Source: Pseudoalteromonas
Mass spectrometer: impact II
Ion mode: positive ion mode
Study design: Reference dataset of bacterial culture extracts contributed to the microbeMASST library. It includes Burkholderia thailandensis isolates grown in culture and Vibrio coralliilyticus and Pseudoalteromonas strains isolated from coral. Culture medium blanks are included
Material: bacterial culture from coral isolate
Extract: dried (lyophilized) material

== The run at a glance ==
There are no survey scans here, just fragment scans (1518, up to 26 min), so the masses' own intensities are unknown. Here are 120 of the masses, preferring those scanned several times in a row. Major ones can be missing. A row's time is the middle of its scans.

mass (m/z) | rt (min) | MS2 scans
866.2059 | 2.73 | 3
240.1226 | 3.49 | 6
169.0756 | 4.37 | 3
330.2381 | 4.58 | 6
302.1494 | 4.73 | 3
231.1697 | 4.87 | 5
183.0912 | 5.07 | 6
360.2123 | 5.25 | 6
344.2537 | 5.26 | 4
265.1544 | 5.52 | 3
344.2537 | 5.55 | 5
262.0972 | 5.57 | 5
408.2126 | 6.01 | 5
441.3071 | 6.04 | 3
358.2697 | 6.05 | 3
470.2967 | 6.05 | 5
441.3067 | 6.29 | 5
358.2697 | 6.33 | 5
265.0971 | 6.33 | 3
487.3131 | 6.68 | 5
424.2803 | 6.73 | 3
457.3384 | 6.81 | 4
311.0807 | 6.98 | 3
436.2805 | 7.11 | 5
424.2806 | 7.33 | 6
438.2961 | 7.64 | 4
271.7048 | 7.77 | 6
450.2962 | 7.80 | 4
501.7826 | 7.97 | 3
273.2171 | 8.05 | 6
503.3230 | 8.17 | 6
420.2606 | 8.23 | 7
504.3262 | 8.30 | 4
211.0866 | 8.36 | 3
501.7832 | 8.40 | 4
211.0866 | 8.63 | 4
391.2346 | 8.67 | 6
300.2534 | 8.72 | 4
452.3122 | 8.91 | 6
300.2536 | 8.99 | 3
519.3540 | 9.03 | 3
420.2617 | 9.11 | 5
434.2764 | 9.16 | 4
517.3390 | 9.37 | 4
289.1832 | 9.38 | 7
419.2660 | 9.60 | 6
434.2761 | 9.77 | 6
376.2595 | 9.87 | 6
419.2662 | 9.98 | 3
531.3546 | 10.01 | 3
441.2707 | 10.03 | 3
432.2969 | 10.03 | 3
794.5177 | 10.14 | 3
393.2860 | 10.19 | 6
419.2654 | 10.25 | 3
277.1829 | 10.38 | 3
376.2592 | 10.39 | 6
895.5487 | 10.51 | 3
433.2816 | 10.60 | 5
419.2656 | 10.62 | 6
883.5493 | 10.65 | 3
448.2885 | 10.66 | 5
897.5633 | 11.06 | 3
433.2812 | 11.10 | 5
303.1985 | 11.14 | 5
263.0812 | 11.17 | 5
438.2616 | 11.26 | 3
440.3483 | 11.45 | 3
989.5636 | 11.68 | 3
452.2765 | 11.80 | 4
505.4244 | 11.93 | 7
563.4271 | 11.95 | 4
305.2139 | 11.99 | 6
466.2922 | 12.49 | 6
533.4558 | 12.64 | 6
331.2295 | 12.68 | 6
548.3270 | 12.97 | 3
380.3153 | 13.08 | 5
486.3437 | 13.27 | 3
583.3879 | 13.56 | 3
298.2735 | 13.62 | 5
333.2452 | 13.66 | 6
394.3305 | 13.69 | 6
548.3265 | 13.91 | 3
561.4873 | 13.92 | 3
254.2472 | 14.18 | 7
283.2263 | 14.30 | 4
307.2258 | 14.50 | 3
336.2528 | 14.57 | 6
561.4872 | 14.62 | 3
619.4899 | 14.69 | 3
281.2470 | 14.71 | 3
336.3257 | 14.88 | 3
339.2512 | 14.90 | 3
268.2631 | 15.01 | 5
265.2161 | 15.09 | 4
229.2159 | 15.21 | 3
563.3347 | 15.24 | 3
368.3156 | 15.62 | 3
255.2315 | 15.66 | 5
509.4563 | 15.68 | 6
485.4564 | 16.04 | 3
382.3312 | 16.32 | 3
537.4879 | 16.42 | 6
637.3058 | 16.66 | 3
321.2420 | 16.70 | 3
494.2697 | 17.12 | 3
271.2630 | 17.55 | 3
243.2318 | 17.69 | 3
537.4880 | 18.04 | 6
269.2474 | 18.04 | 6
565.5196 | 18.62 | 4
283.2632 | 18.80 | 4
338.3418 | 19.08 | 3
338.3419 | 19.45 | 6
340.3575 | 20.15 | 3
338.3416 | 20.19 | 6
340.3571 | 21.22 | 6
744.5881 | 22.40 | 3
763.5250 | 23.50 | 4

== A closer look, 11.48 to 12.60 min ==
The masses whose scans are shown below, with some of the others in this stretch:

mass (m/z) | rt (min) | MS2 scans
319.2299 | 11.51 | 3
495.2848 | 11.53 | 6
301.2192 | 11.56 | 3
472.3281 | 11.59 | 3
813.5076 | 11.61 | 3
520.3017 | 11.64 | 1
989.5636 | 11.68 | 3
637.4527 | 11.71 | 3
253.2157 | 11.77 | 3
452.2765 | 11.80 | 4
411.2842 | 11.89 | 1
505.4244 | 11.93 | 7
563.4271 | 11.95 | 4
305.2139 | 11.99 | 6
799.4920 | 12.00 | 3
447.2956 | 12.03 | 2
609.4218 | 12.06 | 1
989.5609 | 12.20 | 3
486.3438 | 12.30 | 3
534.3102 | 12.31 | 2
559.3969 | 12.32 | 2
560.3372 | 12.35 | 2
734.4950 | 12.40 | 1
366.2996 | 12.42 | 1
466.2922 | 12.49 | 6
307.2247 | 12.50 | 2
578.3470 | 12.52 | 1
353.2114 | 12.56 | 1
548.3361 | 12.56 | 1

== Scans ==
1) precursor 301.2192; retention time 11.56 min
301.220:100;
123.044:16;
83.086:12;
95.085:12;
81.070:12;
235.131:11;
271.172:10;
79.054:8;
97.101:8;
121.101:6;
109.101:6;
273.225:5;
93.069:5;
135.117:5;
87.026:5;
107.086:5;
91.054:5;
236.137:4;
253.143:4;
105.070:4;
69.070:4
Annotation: Ion formula probably C17H33O2S+. Another ion of the same compound would help confirm this. (p = 0.65).
Annotated peaks: 69.070: C5H9+ | 79.054: C6H7+ | 81.070: C6H9+ | 83.086: C6H11+ | 87.026: C4H7S+ | 91.054: C7H7+ | 93.069: C7H9+ | 95.085: C7H11+ | 97.101: C7H13+ | 105.070: C8H9+ | 107.086: C8H11+ | 109.101: C8H13+ | 121.101: C9H13+ | 135.117: C10H15+ | 271.172: C15H27O2S+ | 273.225: C16H33OS+ | 301.220: C17H33O2S+ precursor

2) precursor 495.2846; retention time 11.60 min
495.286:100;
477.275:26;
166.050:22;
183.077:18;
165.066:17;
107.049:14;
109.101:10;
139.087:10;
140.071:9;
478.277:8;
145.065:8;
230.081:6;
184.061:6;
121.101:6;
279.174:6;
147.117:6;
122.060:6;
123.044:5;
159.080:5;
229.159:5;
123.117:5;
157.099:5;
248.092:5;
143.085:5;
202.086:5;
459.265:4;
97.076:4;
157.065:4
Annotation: Composition C29H39N2O5+; not identified further. (p = 0.97).
Annotated peaks: 97.076: C5H9N2+ | 107.049: C7H7O+ | 109.101: C8H13+ | 121.101: C9H13+ | 122.060: C7H8NO+ | 123.044: C7H7O2+ | 123.117: C9H15+ | 139.087: C7H11N2O+ | 140.071: C7H10NO2+ | 143.085: C11H11+ | 145.065: C10H9O+ | 147.117: C11H15+ | 157.065: C11H9O+ | 159.080: C11H11O+ | 165.066: C8H9N2O2+ | 166.050: C8H8NO3+ | 183.077: C8H11N2O3+ | 184.061: C8H10NO4+ | 202.086: C12H12NO2+ | 229.159: C16H21O+ | 230.081: C13H12NO3+ | 248.092: C13H14NO4+ | 279.174: C20H23O+ | 459.265: C29H35N2O3+ | 477.275: C29H37N2O4+ | 495.286: C29H39N2O5+ precursor

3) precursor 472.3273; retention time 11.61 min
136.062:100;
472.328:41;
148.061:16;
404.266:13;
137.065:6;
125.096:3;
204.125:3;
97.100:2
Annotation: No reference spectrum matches. No formula scored well. Neutral losses: C5H8 to 404.266. By mass alone: 136.062 C5H6N5+.

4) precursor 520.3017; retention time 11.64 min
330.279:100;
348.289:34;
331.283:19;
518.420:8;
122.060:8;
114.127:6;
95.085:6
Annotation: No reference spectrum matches. Tentative formulas, best first: C27H42N3O7+, score 0.17. By mass alone: 122.060 C7H8NO+, 95.085 C7H11+.

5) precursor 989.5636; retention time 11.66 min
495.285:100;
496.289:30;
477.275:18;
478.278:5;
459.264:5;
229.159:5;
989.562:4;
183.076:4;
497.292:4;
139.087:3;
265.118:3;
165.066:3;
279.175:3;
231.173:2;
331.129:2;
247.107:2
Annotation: Ion formula probably C58H77N4O10+. (p = 0.66).
Annotated peaks: 183.076: C8H11N2O3+ | 229.159: C16H21O+ | 477.275: C29H37N2O4+ | 495.285: C29H39N2O5+ | 989.562: C58H77N4O10+ precursor

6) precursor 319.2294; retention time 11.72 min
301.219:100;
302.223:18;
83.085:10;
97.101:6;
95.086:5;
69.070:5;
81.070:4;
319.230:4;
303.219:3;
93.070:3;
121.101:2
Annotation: Likely formula C17H34O3S ([M+H]+, ion C17H35O3S+). (p = 0.82). Likely class: Fatty Acyls.
Annotated peaks: 69.070: C5H9+ | 81.070: C6H9+ | 83.085: C6H11+ | 95.086: C7H11+ | 97.101: C7H13+ | 301.219: C17H33O2S+ | 319.230: C17H35O3S+ precursor

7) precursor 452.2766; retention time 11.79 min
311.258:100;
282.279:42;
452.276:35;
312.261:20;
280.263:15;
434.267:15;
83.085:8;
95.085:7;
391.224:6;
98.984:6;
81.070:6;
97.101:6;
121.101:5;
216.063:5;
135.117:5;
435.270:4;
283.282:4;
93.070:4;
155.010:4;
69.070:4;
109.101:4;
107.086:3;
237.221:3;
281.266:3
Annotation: LPE 16:1, C21H42NO7P, [M+H]+; lysophosphatidylethanolamine by its class-specific fragments. Double-bond position and branching are not determined.
Annotated peaks: 81.070: C6H9+ | 83.085: C6H11+ | 95.085: C7H11+ | 97.101: C7H13+ | 98.984: H4O4P+ | 121.101: C9H13+ | 135.117: C10H15+ | 216.063: C5H15NO6P+ | 280.263: C18H34NO+ | 282.279: C18H36NO+ | 311.258: C19H35O3+ | 391.224: C19H36O6P+ | 434.267: C21H41NO6P+ | 452.276: C21H43NO7P+ precursor

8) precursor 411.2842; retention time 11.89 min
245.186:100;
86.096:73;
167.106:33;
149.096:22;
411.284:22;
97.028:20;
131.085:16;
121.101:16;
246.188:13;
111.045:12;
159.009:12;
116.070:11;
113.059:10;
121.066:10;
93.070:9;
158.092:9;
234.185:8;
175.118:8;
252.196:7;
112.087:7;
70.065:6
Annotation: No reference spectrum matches. No formula scored well. By mass alone: 158.092 C6H12N3O2+, 149.096 C10H13O+, 131.085 C10H11+, 121.101 C9H13+, 116.070 C5H10NO2+, 113.059 C6H9O2+, 111.045 C6H7O2+, 97.028 C5H5O2+, 93.070 C7H9+, 86.096 C5H12N+, 70.065 C4H8N+.

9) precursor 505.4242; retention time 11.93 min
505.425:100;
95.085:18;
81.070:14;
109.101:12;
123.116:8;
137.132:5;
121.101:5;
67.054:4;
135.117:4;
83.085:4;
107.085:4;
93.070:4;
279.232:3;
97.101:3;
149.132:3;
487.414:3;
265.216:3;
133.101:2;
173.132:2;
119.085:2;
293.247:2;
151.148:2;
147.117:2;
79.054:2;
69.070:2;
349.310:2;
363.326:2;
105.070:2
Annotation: Composition C32H57O4+; not identified further. (p = 0.99).
Annotated peaks: 67.054: C5H7+ | 69.070: C5H9+ | 79.054: C6H7+ | 81.070: C6H9+ | 83.085: C6H11+ | 93.070: C7H9+ | 95.085: C7H11+ | 97.101: C7H13+ | 105.070: C8H9+ | 107.085: C8H11+ | 109.101: C8H13+ | 119.085: C9H11+ | 121.101: C9H13+ | 123.116: C9H15+ | 133.101: C10H13+ | 135.117: C10H15+ | 137.132: C10H17+ | 147.117: C11H15+ | 149.132: C11H17+ | 151.148: C11H19+ | 173.132: C13H17+ | 265.216: C17H29O2+ | 279.232: C18H31O2+ | 293.247: C19H33O2+ | 349.310: C23H41O2+ | 363.326: C24H43O2+ | 487.414: C32H55O3+ | 505.425: C32H57O4+ precursor

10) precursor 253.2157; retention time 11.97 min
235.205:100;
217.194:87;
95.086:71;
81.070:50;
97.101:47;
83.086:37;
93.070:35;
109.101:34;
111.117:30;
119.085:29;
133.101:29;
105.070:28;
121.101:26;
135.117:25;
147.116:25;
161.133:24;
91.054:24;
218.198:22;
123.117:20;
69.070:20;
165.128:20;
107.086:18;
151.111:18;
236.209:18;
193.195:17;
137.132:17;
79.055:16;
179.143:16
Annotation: Composition C16H29O2+; not identified further. (p = 1.00). Likely class: Fatty Acyls.
Annotated peaks: 69.070: C5H9+ | 79.055: C6H7+ | 81.070: C6H9+ | 83.086: C6H11+ | 91.054: C7H7+ | 93.070: C7H9+ | 95.086: C7H11+ | 97.101: C7H13+ | 105.070: C8H9+ | 107.086: C8H11+ | 109.101: C8H13+ | 111.117: C8H15+ | 119.085: C9H11+ | 121.101: C9H13+ | 123.117: C9H15+ | 133.101: C10H13+ | 135.117: C10H15+ | 137.132: C10H17+ | 151.111: C10H15O+ | 165.128: C11H17O+ | 179.143: C12H19O+ | 193.195: C14H25+ | 217.194: C16H25+ | 235.205: C16H27O+

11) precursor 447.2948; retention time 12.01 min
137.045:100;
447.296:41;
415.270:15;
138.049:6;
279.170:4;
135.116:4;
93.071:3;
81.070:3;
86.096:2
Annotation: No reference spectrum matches. No formula scored well. Neutral losses: CH4O to 415.270. By mass alone: 137.045 C5H5N4O+.

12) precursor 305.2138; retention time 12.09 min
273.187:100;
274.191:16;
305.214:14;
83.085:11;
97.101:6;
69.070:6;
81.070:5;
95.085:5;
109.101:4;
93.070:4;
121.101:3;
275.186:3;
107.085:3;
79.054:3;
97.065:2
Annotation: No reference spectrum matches. Tentative formulas, best first: C16H33O3S+, score 0.69. If right, neutral C16H32O3S, [M+H]+. Assuming C16H33O3S+: fragment formulas: 273.187 C15H29O2S+, 109.101 C8H13+, 97.101 C7H13+, 95.085 C7H11+, 83.085 C6H11+, 81.070 C6H9+, 69.070 C5H9+. Neutral losses: CH4O to 273.187.

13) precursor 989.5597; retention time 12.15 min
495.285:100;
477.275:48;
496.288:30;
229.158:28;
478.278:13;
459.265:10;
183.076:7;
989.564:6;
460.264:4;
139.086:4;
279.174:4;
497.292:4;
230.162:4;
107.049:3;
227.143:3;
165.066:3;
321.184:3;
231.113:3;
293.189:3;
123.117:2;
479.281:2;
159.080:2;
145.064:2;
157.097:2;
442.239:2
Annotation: Ion formula probably C58H77N4O10+. (p = 0.66).
Annotated peaks: 139.086: C7H11N2O+ | 183.076: C8H11N2O3+ | 229.158: C16H21O+ | 279.174: C20H23O+ | 477.275: C29H37N2O4+ | 495.285: C29H39N2O5+ | 989.564: C58H77N4O10+ precursor

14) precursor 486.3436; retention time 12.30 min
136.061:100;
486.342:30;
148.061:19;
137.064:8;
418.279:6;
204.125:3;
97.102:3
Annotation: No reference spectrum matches. Tentative formulas, best first: C27H44N5O3+, score 0.11. By mass alone: 148.061 C6H6N5+, 136.061 C5H6N5+.

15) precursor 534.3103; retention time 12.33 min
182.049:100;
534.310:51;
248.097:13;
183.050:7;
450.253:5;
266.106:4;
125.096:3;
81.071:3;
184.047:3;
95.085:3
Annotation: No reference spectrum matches. No formula scored well.

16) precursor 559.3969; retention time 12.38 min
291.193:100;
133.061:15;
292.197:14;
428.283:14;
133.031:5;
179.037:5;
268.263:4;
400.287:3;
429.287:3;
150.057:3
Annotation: Composition C32H56NaO6+; not identified further. (p = 0.96).
Annotated peaks: 291.193: C16H28NaO3+

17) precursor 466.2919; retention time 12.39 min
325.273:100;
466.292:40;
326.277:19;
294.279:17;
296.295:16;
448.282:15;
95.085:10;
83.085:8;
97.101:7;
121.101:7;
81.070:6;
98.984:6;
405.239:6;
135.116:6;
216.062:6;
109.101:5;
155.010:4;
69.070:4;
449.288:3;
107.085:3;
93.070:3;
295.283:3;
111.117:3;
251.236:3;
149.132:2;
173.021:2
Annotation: [M+H]+ of LPE 17:1, C22H44NO7P (rule-based lipid annotation).
Annotated peaks: 69.070: C5H9+ | 81.070: C6H9+ | 83.085: C6H11+ | 95.085: C7H11+ | 97.101: C7H13+ | 98.984: H4O4P+ | 109.101: C8H13+ | 121.101: C9H13+ | 135.116: C10H15+ | 155.010: C3H8O5P+ | 216.062: C5H15NO6P+ | 294.279: C19H36NO+ | 296.295: C19H38NO+ | 325.273: C20H37O3+ | 405.239: C20H38O6P+ | 448.282: C22H43NO6P+ | 466.292: C22H45NO7P+ precursor

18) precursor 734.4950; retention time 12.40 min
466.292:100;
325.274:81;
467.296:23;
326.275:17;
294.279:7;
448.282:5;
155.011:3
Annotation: Ion formula probably C38H73NO10P+. (p = 0.72).
Annotated peaks: 294.279: C19H36NO+ | 325.274: C20H37O3+ | 448.282: C22H43NO6P+ | 466.292: C22H45NO7P+

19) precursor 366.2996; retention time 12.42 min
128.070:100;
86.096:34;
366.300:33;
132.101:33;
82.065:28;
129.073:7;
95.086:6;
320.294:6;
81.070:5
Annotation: Probably FA 16:2 amide of leucine, C22H39NO3, as [M+H]+. (p = 0.78).
Annotated peaks: 81.070: C6H9+ | 82.065: C5H8N+ | 86.096: C5H12N+ | 95.086: C7H11+ | 128.070: C6H10NO2+ | 132.101: C6H14NO2+ | 320.294: C21H38NO+ | 366.300: C22H40NO3+ precursor

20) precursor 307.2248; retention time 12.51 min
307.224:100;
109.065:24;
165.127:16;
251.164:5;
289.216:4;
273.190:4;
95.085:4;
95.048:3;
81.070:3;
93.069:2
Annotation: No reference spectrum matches. No formula scored well. By mass alone: 165.127 C11H17O+, 109.065 C7H9O+, 95.085 C7H11+, 93.069 C7H9+, 81.070 C6H9+.

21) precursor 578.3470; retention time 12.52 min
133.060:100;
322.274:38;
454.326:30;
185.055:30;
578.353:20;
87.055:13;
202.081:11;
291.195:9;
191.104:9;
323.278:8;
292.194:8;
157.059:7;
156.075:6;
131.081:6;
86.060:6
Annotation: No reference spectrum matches. No formula scored well. By mass alone: 87.055 C3H7N2O+, 86.060 C4H8NO+.

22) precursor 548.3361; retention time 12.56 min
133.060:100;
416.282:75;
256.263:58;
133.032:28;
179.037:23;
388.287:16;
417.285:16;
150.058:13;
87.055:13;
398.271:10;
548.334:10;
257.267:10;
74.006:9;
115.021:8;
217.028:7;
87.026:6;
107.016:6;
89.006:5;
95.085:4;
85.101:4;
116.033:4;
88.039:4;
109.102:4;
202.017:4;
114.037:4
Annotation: Ion formula probably C26H50N3O7S+. (p = 0.77).
Annotated peaks: 74.006: C2H4NS+ | 85.101: C6H13+ | 87.026: C4H7S+ | 87.055: C3H7N2O+ | 89.006: C3H5OS+ | 95.085: C7H11+ | 107.016: C3H7O2S+ | 115.021: C5H7OS+ | 133.032: C5H9O2S+ | 133.060: C4H9N2O3+ | 150.058: C5H12NO2S+ | 179.037: C6H11O4S+ | 256.263: C16H34NO+ | 388.287: C21H42NO3S+ | 398.271: C22H40NO3S+ | 416.282: C22H42NO4S+ | 548.334: C26H50N3O7S+ precursor

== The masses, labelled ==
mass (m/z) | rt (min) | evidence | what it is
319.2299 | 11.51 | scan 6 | probably C17H34O3S [M+H]+
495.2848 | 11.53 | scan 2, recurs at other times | C29H39N2O5+ (perhaps background, or a peak's tail)
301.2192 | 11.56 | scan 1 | tentatively C17H33O2S+
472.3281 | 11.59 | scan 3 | not assigned
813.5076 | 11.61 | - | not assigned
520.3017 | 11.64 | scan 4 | not assigned
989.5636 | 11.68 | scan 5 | tentatively C58H77N4O10+
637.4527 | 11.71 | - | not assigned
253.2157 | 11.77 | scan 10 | C16H29O2+
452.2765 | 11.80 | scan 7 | LPE 16:1, C21H42NO7P [M+H]+
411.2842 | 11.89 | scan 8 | not assigned
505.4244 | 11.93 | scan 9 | C32H57O4+
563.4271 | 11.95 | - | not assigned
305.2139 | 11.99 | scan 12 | not assigned
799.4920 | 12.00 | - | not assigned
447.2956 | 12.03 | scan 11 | not assigned
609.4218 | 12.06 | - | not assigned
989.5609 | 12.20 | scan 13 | tentatively C58H77N4O10+
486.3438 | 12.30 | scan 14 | not assigned
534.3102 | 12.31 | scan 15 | not assigned
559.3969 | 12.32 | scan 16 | C32H56NaO6+
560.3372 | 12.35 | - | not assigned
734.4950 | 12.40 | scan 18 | tentatively C38H73NO10P+
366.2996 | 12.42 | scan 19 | likely FA 16:2 amide of leucine, C22H39NO3 [M+H]+
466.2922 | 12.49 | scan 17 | LPE 17:1, C22H44NO7P [M+H]+
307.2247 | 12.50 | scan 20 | not assigned
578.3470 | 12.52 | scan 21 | not assigned
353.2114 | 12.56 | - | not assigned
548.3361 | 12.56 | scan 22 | tentatively C26H50N3O7S+